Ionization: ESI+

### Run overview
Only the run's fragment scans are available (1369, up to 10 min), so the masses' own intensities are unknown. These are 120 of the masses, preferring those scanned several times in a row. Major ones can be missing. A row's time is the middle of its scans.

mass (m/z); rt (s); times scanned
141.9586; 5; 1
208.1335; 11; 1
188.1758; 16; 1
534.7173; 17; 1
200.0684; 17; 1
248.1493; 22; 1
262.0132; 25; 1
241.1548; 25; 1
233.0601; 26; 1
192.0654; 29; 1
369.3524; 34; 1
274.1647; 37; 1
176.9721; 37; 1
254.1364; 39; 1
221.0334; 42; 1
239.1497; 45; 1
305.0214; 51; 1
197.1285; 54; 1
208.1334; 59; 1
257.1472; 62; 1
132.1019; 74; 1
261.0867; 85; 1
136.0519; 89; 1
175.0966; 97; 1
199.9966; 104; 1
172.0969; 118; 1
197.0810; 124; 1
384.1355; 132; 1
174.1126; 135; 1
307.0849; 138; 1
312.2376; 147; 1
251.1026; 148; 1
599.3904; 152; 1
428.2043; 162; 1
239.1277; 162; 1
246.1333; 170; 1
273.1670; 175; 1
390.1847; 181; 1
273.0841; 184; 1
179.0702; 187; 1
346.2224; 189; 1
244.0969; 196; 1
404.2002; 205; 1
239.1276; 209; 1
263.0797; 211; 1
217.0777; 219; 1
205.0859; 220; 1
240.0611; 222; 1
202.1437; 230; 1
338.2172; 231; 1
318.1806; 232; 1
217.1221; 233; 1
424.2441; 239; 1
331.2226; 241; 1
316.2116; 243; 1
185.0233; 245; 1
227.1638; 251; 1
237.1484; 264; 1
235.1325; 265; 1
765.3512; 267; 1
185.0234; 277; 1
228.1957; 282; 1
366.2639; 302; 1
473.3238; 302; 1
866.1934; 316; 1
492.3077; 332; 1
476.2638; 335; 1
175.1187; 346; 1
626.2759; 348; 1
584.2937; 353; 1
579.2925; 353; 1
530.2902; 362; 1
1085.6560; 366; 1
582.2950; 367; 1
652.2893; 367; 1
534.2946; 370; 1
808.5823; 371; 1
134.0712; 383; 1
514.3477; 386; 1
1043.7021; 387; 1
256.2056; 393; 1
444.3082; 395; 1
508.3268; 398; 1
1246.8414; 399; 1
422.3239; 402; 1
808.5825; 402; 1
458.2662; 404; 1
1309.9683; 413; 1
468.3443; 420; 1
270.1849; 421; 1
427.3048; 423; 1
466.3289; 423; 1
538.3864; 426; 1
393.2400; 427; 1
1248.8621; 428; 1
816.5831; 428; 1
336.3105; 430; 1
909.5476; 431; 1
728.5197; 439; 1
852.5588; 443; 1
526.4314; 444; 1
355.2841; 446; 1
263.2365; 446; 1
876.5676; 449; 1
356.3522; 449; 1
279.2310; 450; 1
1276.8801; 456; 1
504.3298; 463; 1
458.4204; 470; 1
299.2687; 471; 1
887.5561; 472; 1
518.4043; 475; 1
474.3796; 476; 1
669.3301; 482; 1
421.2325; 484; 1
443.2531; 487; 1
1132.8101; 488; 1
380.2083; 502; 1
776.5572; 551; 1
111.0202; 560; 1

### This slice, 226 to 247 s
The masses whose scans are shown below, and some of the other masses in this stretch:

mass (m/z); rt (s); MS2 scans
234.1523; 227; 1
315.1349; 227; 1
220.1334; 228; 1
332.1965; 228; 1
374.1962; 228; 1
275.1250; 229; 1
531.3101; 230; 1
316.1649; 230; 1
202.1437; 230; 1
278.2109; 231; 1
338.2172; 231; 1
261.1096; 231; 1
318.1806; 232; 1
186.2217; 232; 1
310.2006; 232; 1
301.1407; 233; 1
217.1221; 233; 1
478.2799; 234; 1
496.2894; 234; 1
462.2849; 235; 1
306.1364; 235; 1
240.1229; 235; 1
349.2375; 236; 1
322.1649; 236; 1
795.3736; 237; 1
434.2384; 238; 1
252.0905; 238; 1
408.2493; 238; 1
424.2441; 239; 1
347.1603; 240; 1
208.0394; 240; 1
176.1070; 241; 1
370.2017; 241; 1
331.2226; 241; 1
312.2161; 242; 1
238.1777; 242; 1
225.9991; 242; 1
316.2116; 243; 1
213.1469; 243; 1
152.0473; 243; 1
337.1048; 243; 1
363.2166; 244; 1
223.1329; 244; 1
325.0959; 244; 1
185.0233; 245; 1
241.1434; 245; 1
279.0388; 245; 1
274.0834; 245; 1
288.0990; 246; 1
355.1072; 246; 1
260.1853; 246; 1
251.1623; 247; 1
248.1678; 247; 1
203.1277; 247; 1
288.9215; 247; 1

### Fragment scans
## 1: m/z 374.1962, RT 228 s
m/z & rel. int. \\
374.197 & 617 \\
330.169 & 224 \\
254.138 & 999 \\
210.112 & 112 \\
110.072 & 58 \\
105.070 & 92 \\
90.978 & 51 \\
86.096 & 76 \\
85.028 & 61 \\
Best ion formula, uncertain: C21H28NO5+.
Fragment ions:
- 374.197 C21H28NO5+ (precursor)
- 330.169 C19H24NO4+ (loss of C2H4O)
- 254.138 C13H20NO4+
- 210.112 C11H16NO3+
- 105.070 C8H9+
- 86.096 C5H12N+
- 85.028 C4H5O2+

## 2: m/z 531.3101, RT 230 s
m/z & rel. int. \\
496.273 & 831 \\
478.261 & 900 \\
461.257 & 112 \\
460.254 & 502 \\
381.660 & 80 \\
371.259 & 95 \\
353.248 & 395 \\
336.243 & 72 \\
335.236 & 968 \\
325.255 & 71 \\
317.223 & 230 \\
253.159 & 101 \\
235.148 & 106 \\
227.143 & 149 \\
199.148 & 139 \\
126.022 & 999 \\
Likely formula C26H43NO7S ([M+NH4]+, ion C26H47N2O7S+).
Ranked candidates for C26H43NO7S [M+NH4]+:
- 0.14 CC(CCC(=O)NCCS(=O)(=O)O)C1CCC2C3C(=O)C(O)C4CC(O)CCC4(C)C3CCC12C (in silico)
- 0.14 7-oxo-taurodeoxycholate, CC(CCC(=O)NCCS(=O)(=O)O)C1CCC2C3C(=O)CC4CC(O)CCC4(C)C3CC(O)C12C
- 0.72 not listed
Fragment ions:
- 496.273 C26H42NO6S+ (loss of H2O + NH3)
- 478.261 C26H40NO5S+ (loss of 2 H2O + NH3)
- 460.254 C26H38NO4S+
- 371.259 C24H35O3+
- 325.255 C20H37OS+
- 317.223 C19H29N2O2+
- 253.159 C18H21O+
- 227.143 C16H19O+
- 199.148 C15H19+
- 126.022 C2H8NO3S+

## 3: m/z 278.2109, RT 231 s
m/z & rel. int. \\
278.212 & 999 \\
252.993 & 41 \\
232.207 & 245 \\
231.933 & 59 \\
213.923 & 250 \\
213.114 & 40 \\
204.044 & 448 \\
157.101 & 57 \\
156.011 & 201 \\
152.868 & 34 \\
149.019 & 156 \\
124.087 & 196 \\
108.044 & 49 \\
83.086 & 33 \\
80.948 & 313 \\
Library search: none. Formula: undetermined. Neutral losses: CH2O2 to 232.207. By mass alone: 108.044 C6H6NO+, 83.086 C6H11+.

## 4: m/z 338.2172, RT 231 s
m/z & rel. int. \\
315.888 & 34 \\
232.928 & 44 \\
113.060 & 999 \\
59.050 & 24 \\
Best ion formula, uncertain: C15H32NO7+.
Fragment ions:
- 113.060 C6H9O2+

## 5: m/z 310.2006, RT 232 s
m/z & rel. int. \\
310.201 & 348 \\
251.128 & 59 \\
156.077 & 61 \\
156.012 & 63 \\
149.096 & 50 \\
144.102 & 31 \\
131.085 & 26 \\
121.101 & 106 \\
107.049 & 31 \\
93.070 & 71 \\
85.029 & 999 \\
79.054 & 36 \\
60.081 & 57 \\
acylcarnitine; CAR 10:3; C17H27NO4; [M+H]+.
Fragment ions:
- 310.201 C17H28NO4+ (precursor)
- 251.128 C14H19O4+ (loss of C3H9N)
- 149.096 C10H13O+
- 121.101 C9H13+
- 93.070 C7H9+
- 85.029 C4H5O2+
- 60.081 C3H10N+

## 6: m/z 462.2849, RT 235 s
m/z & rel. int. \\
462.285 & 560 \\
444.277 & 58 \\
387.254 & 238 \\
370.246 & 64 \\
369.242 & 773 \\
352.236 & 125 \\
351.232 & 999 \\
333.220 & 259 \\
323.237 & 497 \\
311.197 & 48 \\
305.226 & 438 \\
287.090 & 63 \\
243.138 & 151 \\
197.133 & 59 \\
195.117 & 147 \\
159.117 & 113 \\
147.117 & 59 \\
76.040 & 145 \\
Likely formula C26H39NO6 ([M+H]+, ion C26H40NO6+).
Ranked candidates for C26H39NO6 [M+H]+:
- 0.19 CC(CCC(=O)NCC(=O)O)C1CCC2C3C(=O)CC4CC(O)CCC4(C)C3CC(=O)C12C (in silico)
- 0.81 not listed
Fragment ions:
- 462.285 C26H40NO6+ (precursor)
- 387.254 C24H35O4+ (loss of C2H5NO2)
- 369.242 C24H33O3+ (loss of C2H7NO3)
- 351.232 C24H31O2+
- 333.220 C24H29O+
- 323.237 C23H31O+
- 305.226 C23H29+
- 243.138 C16H19O2+
- 197.133 C15H17+
- 195.117 C15H15+
- 159.117 C12H15+
- 147.117 C11H15+
- 76.040 C2H6NO2+

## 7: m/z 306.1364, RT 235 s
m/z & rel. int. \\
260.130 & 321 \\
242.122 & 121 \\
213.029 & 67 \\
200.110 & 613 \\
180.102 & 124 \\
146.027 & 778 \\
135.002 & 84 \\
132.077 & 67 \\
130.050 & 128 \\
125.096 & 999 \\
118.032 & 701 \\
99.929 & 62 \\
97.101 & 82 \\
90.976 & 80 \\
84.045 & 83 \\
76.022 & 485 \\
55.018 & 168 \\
Likely formula C13H23NO5S ([M+H]+, ion C13H24NO5S+).
Fragment ions:
- 260.130 C12H22NO3S+ (loss of CH2O2)
- 242.122 C12H20NO2S+ (loss of CH2O2 + H2O)
- 200.110 C10H18NOS+
- 180.102 C10H14NO2+
- 146.027 C5H8NO2S+
- 130.050 C5H8NO3+
- 125.096 C8H13O+
- 118.032 C4H8NOS+
- 97.101 C7H13+
- 84.045 C4H6NO+
- 76.022 C2H6NS+
- 55.018 C3H3O+

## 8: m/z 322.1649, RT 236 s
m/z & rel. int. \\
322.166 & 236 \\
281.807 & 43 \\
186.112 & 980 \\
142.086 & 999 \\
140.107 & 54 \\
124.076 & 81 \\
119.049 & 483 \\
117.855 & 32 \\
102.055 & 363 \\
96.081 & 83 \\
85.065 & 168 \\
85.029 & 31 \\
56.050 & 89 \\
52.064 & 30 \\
Ion formula C17H24NO5+; adduct and structure open.
Fragment ions:
- 322.166 C17H24NO5+ (precursor)
- 186.112 C9H16NO3+
- 142.086 C7H12NO2+
- 140.107 C8H14NO+
- 124.076 C7H10NO+
- 119.049 C8H7O+
- 102.055 C4H8NO2+
- 96.081 C6H10N+
- 85.065 C5H9O+
- 56.050 C3H6N+

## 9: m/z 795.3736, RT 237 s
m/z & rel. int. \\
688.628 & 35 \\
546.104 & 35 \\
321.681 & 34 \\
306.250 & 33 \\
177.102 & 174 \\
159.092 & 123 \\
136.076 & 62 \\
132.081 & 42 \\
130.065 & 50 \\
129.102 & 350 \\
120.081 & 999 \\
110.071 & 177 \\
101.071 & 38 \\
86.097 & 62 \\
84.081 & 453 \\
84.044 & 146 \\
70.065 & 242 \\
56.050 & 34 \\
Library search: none. Formula: undetermined. By mass alone: 159.092 C10H11N2+, 136.076 C8H10NO+, 130.065 C9H8N+, 129.102 C6H13N2O+, 120.081 C8H10N+, 110.071 C5H8N3+, 86.097 C5H12N+, 84.081 C5H10N+, 84.044 C4H6NO+, 70.065 C4H8N+.

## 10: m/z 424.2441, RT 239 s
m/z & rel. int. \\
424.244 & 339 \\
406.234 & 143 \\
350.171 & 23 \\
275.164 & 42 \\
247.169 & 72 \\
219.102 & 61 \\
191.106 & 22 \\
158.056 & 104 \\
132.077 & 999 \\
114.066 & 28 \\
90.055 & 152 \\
Best ion formula, uncertain: C21H34N3O6+.
Fragment ions:
- 424.244 C21H34N3O6+ (precursor)
- 406.234 C21H32N3O5+ (loss of H2O)
- 275.164 C17H23O3+
- 247.169 C16H23O2+
- 219.102 C13H15O3+
- 158.056 C5H8N3O3+
- 132.077 C4H10N3O2+
- 90.055 C3H8NO2+

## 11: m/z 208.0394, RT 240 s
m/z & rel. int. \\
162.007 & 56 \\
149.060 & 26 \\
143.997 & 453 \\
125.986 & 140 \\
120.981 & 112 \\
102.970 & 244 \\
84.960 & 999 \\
Probably not a sample metabolite as such: calcium adduct ion, CaC7H10N3O2+.

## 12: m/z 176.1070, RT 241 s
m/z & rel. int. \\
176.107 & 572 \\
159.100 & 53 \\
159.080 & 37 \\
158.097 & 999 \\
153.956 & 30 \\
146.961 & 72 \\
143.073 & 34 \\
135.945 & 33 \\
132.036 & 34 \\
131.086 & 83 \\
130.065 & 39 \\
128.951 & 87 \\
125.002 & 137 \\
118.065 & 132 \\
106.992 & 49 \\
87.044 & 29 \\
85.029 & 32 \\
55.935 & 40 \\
Ion formula C11H14NO+; adduct and structure open.
Fragment ions:
- 176.107 C11H14NO+ (precursor)
- 158.097 C11H12N+ (loss of H2O)
- 131.086 C10H11+ (loss of CH3NO)
- 118.065 C8H8N+ (loss of C3H6O)

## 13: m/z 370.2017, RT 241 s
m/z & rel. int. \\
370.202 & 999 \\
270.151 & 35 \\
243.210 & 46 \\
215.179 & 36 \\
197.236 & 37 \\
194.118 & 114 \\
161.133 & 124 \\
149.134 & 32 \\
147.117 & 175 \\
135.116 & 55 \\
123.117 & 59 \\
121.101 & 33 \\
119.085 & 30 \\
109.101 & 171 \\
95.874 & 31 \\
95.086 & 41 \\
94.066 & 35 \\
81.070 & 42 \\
Best ion formula, uncertain: C22H28NO4+.
Fragment ions:
- 370.202 C22H28NO4+ (precursor)
- 215.179 C16H23+
- 194.118 C11H16NO2+
- 161.133 C12H17+
- 147.117 C11H15+
- 135.116 C10H15+
- 123.117 C9H15+
- 121.101 C9H13+
- 119.085 C9H11+
- 109.101 C8H13+
- 95.086 C7H11+
- 94.066 C6H8N+
- 81.070 C6H9+

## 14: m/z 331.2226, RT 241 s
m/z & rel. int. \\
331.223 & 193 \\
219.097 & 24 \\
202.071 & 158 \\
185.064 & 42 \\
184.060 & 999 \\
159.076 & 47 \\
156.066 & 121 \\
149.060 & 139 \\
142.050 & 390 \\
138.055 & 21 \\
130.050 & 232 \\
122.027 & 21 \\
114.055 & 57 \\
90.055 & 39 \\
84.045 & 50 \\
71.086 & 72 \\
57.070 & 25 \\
Likely formula C16H30N2O5 ([M+H]+, ion C16H31N2O5+).
Ranked candidates for C16H30N2O5 [M+H]+:
- 0.10 CCCCC(CC)COC(=O)CCNC(CCC(N)=O)C(=O)O (in silico)
- 0.03 CCCCCCCCOC(=O)CCNC(CCC(N)=O)C(=O)O (in silico)
- 0.87 not listed
Fragment ions:
- 331.223 C16H31N2O5+ (precursor)
- 202.071 C8H12NO5+
- 159.076 C6H11N2O3+
- 156.066 C7H10NO3+
- 149.060 C9H9O2+
- 142.050 C6H8NO3+
- 130.050 C5H8NO3+
- 114.055 C5H8NO2+
- 84.045 C4H6NO+
- 71.086 C5H11+

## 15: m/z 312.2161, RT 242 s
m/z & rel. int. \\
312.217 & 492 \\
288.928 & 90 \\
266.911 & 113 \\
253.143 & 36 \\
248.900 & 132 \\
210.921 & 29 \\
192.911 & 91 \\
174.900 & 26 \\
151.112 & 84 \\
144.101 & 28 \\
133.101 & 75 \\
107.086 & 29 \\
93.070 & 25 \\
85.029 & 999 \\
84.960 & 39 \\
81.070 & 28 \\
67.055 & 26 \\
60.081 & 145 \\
[M+H]+ of CAR 10:2, C17H29NO4 (rule-based lipid annotation).
Fragment ions:
- 312.217 C17H30NO4+ (precursor)
- 151.112 C10H15O+
- 133.101 C10H13+
- 85.029 C4H5O2+
- 60.081 C3H10N+

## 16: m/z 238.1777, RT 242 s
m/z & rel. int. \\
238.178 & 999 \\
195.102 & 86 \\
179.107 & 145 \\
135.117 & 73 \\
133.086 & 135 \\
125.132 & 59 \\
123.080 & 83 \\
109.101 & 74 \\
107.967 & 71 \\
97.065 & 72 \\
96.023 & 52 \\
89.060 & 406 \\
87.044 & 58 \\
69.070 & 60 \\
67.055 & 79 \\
Ion formula C12H25NNaO2+; adduct and structure open. This ion alone may not settle the call.
Fragment ions:
- 238.178 C12H25NNaO2+ (precursor)
- 135.117 C10H15+
- 125.132 C9H17+
- 123.080 C8H11O+
- 109.101 C8H13+
- 97.065 C6H9O+
- 87.044 C4H7O2+
- 69.070 C5H9+
- 67.055 C5H7+

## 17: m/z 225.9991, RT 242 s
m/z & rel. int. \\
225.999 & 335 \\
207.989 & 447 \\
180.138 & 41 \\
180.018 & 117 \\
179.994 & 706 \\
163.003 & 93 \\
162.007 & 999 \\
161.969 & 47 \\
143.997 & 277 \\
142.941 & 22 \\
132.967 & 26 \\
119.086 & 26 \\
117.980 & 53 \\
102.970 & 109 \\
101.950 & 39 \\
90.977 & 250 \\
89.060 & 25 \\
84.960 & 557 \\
Best ion formula, uncertain: C9H8NO2S2+. Much of the strong signal is not assigned to this ion.

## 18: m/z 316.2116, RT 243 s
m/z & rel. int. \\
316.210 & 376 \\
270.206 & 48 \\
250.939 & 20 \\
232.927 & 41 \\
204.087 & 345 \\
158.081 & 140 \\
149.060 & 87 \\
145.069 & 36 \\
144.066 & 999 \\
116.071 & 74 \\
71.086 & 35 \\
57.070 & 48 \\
Likely formula C16H29NO5 ([M+H]+, ion C16H30NO5+). Class: Carboxylic acids and derivatives.
Fragment ions:
- 316.210 C16H30NO5+ (precursor)
- 270.206 C15H28NO3+ (loss of CH2O2)
- 204.087 C8H14NO5+
- 158.081 C7H12NO3+
- 149.060 C9H9O2+
- 144.066 C6H10NO3+
- 116.071 C5H10NO2+
- 57.070 C4H9+

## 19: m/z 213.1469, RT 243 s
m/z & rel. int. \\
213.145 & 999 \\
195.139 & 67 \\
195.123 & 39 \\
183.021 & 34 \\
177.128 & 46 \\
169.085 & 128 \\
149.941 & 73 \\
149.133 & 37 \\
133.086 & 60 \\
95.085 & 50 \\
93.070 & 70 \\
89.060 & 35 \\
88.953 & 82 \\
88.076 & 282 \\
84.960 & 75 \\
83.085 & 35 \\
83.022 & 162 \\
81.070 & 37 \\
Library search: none. Formula: undetermined. By mass alone: 149.133 C11H17+, 133.086 C6H13O3+, 95.085 C7H11+, 93.070 C7H9+, 89.060 C4H9O2+, 83.085 C6H11+, 81.070 C6H9+.

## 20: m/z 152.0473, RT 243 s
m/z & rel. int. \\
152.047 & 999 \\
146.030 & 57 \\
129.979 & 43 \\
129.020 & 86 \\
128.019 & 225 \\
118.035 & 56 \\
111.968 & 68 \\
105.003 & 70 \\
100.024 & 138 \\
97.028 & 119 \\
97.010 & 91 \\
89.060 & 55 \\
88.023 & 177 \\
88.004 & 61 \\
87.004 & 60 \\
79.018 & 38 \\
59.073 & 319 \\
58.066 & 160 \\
Best ion formula, uncertain: C6H11KNO+. This ion alone may not settle the call.

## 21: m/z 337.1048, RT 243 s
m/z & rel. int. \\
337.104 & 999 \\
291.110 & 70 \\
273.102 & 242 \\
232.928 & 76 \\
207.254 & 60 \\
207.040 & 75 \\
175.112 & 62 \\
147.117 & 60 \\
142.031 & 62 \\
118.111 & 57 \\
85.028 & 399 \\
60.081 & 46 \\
Ion formula C18H18NaO5+; adduct and structure open. This ion alone may not settle the call.

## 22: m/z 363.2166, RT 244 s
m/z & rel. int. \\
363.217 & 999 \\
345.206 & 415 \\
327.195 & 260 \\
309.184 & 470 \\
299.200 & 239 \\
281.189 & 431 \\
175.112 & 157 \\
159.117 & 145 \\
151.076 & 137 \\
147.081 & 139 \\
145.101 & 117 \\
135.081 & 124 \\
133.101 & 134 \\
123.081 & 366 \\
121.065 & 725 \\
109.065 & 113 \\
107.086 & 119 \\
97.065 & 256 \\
Likely formula C21H30O5 ([M+H]+, ion C21H31O5+).
Ranked candidates for C21H30O5 [M+H]+:
- 0.13 Hydrocortisone, CC12CCC(=O)C=C1CCC1C2C(O)CC2(C)C1CCC2(O)C(=O)CO
- 0.07 6-Hydroxycorticosterone, CC12CCC(=O)C=C1C(O)CC1C2C(O)CC2(C)C(C(=O)CO)CCC12
- 0.06 CC12CCC(=O)C=C1CCC1C2C(O)CC2(C=O)C(C(O)CO)CCC12
- 0.05 CC12CCC(=O)C=C1CCC1C2C(O)CC2(C)C(C(=O)C(O)O)CCC12
- 0.69 not listed
Fragment ions:
- 363.217 C21H31O5+ (precursor)
- 345.206 C21H29O4+ (loss of H2O)
- 327.195 C21H27O3+ (loss of 2 H2O)
- 309.184 C21H25O2+ (loss of 3 H2O)
- 299.200 C20H27O2+ (loss of CH2O2 + H2O)
- 281.189 C20H25O+
- 175.112 C12H15O+
- 159.117 C12H15+
- 151.076 C9H11O2+
- 147.081 C10H11O+
- 145.101 C11H13+
- 135.081 C9H11O+
- 133.101 C10H13+
- 123.081 C8H11O+
- 121.065 C8H9O+
- 109.065 C7H9O+
- 107.086 C8H11+
- 97.065 C6H9O+

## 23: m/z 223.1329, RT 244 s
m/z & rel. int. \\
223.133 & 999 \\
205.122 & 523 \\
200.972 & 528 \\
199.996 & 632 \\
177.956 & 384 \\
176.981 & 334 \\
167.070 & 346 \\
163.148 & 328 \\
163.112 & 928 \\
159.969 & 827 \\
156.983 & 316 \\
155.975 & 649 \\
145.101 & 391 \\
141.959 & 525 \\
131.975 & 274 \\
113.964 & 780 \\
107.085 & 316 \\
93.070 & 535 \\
Likely formula C13H18O3 ([M+H]+, ion C13H19O3+).

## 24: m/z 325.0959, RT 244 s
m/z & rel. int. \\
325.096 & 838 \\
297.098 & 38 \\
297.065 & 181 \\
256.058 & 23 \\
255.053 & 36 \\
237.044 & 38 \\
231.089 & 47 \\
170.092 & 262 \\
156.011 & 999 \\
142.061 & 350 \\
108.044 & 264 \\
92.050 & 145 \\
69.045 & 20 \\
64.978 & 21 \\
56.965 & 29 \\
Likely formula C13H16N4O4S ([M+H]+, ion C13H17N4O4S+). Class: Benzene and substituted derivatives.
Ranked candidates for C13H16N4O4S [M+H]+:
- 0.09 CCOc1nc(NS(=O)(=O)c2ccc(N)cc2)cc(OC)n1 (in silico)
- 0.05 CCOc1cc(NS(=O)(=O)c2ccc(N)cc2)nc(OC)n1 (in silico)
- 0.03 CCOc1cc(OC)nc(NS(=O)(=O)c2ccc(N)cc2)n1 (in silico)
- 0.83 not listed
Fragment ions:
- 325.096 C13H17N4O4S+ (precursor)
- 297.065 C11H13N4O4S+ (loss of C2H4)
- 231.089 C11H11N4O2+ (loss of C2H6O2S)
- 170.092 C7H12N3O2+
- 156.011 C6H6NO2S+
- 142.061 C5H8N3O2+
- 108.044 C6H6NO+
- 92.050 C6H6N+

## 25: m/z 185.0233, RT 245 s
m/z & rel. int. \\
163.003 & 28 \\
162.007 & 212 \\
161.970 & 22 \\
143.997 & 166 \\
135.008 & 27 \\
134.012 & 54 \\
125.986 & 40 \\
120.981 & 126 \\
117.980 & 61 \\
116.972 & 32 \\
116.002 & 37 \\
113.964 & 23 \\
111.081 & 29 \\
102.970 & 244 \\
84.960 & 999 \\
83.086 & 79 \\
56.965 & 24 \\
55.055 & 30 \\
Probably not a sample metabolite as such: calcium adduct ion, CaC5H9N2O3+.

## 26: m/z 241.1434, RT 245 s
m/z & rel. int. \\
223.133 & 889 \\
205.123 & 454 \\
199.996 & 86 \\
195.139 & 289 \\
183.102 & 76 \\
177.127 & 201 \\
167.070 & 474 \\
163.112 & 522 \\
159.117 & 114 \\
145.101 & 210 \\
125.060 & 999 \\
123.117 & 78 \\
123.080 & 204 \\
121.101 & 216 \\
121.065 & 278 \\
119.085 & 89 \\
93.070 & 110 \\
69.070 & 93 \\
Likely formula C13H20O4 ([M+H]+, ion C13H21O4+).
Fragment ions:
- 223.133 C13H19O3+ (loss of H2O)
- 205.123 C13H17O2+ (loss of 2 H2O)
- 195.139 C12H19O2+ (loss of CH2O2)
- 183.102 C10H15O3+ (loss of C3H6O)
- 177.127 C12H17O+ (loss of CH2O2 + H2O)
- 167.070 C9H11O3+ (loss of C4H10O)
- 163.112 C11H15O+ (loss of C2H6O3)
- 159.117 C12H15+
- 145.101 C11H13+
- 125.060 C7H9O2+
- 123.117 C9H15+
- 123.080 C8H11O+
- 121.101 C9H13+
- 121.065 C8H9O+
- 119.085 C9H11+
- 93.070 C7H9+
- 69.070 C5H9+

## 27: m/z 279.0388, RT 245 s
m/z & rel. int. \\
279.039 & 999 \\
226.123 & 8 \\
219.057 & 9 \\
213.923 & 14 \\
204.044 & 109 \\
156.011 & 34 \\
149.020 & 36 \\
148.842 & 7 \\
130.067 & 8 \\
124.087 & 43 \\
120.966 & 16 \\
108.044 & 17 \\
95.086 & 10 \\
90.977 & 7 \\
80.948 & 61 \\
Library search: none. Formula: undetermined. By mass alone: 124.087 C6H10N3+, 108.044 C6H6NO+.

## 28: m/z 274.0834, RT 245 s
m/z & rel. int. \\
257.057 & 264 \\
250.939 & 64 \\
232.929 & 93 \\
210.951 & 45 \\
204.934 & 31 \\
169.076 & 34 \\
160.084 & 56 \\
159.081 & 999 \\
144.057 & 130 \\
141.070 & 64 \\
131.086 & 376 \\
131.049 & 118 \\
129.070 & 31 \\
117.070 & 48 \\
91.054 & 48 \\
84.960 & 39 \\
Best ion formula, uncertain: C11H17NO5P+.
Fragment ions:
- 257.057 C11H14O5P+ (loss of NH3)
- 141.070 C11H9+
- 131.086 C10H11+
- 131.049 C9H7O+
- 117.070 C9H9+
- 91.054 C7H7+

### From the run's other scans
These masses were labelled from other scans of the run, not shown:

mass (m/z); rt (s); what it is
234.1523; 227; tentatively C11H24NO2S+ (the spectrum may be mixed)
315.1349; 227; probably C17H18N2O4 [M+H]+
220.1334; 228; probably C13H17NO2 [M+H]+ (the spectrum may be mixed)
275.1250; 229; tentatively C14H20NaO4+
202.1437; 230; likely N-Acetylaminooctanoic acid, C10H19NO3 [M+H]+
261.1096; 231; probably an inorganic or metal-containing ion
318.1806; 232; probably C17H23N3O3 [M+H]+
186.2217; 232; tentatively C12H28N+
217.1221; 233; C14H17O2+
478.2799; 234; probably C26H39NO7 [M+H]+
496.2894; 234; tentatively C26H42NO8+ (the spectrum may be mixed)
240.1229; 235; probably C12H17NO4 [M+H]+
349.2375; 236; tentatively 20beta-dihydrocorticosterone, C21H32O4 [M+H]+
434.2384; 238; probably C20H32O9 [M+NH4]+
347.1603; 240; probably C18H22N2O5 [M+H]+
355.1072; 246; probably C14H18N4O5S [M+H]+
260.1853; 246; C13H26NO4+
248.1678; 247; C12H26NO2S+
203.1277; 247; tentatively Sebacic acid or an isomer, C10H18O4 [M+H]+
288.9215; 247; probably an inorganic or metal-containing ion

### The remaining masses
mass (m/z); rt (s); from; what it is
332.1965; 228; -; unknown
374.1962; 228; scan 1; tentatively C21H28NO5+
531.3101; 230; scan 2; probably C26H43NO7S [M+NH4]+
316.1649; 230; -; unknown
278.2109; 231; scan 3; unknown
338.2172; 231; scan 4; tentatively C15H32NO7+
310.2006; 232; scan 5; CAR 10:3, C17H27NO4 [M+H]+
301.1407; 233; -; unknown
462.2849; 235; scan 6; probably C26H39NO6 [M+H]+
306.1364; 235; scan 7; probably C13H23NO5S [M+H]+
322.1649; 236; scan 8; C17H24NO5+
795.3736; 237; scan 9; unknown
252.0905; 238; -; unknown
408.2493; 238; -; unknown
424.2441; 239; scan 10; tentatively C21H34N3O6+
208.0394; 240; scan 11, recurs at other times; probably a calcium adduct ion (perhaps background, or a peak's tail)
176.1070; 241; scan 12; C11H14NO+
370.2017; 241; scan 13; tentatively C22H28NO4+
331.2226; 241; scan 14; probably C16H30N2O5 [M+H]+
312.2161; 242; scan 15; CAR 10:2, C17H29NO4 [M+H]+
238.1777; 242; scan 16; probably C12H25NNaO2+
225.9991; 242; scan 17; tentatively C9H8NO2S2+ (the spectrum may be mixed)
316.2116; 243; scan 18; probably C16H29NO5 [M+H]+
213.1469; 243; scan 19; unknown
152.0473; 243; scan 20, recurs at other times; tentatively C6H11KNO+ (perhaps background, or a peak's tail)
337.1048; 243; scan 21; probably C18H18NaO5+
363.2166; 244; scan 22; probably C21H30O5 [M+H]+
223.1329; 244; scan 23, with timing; probably [M+H-H2O]+ of the molecule that gives 241.1434 (C13H20O4)
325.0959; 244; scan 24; probably C13H16N4O4S [M+H]+
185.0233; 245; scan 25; probably a calcium adduct ion
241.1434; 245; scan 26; probably C13H20O4 [M+H]+
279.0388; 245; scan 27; unknown
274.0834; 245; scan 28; tentatively C11H17NO5P+
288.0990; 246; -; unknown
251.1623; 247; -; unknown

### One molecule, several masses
- At 245 s, 2 masses probably come from one molecule, C13H20O4: 241.1434 [M+H]+ and 223.1329 [M+H-H2O]+.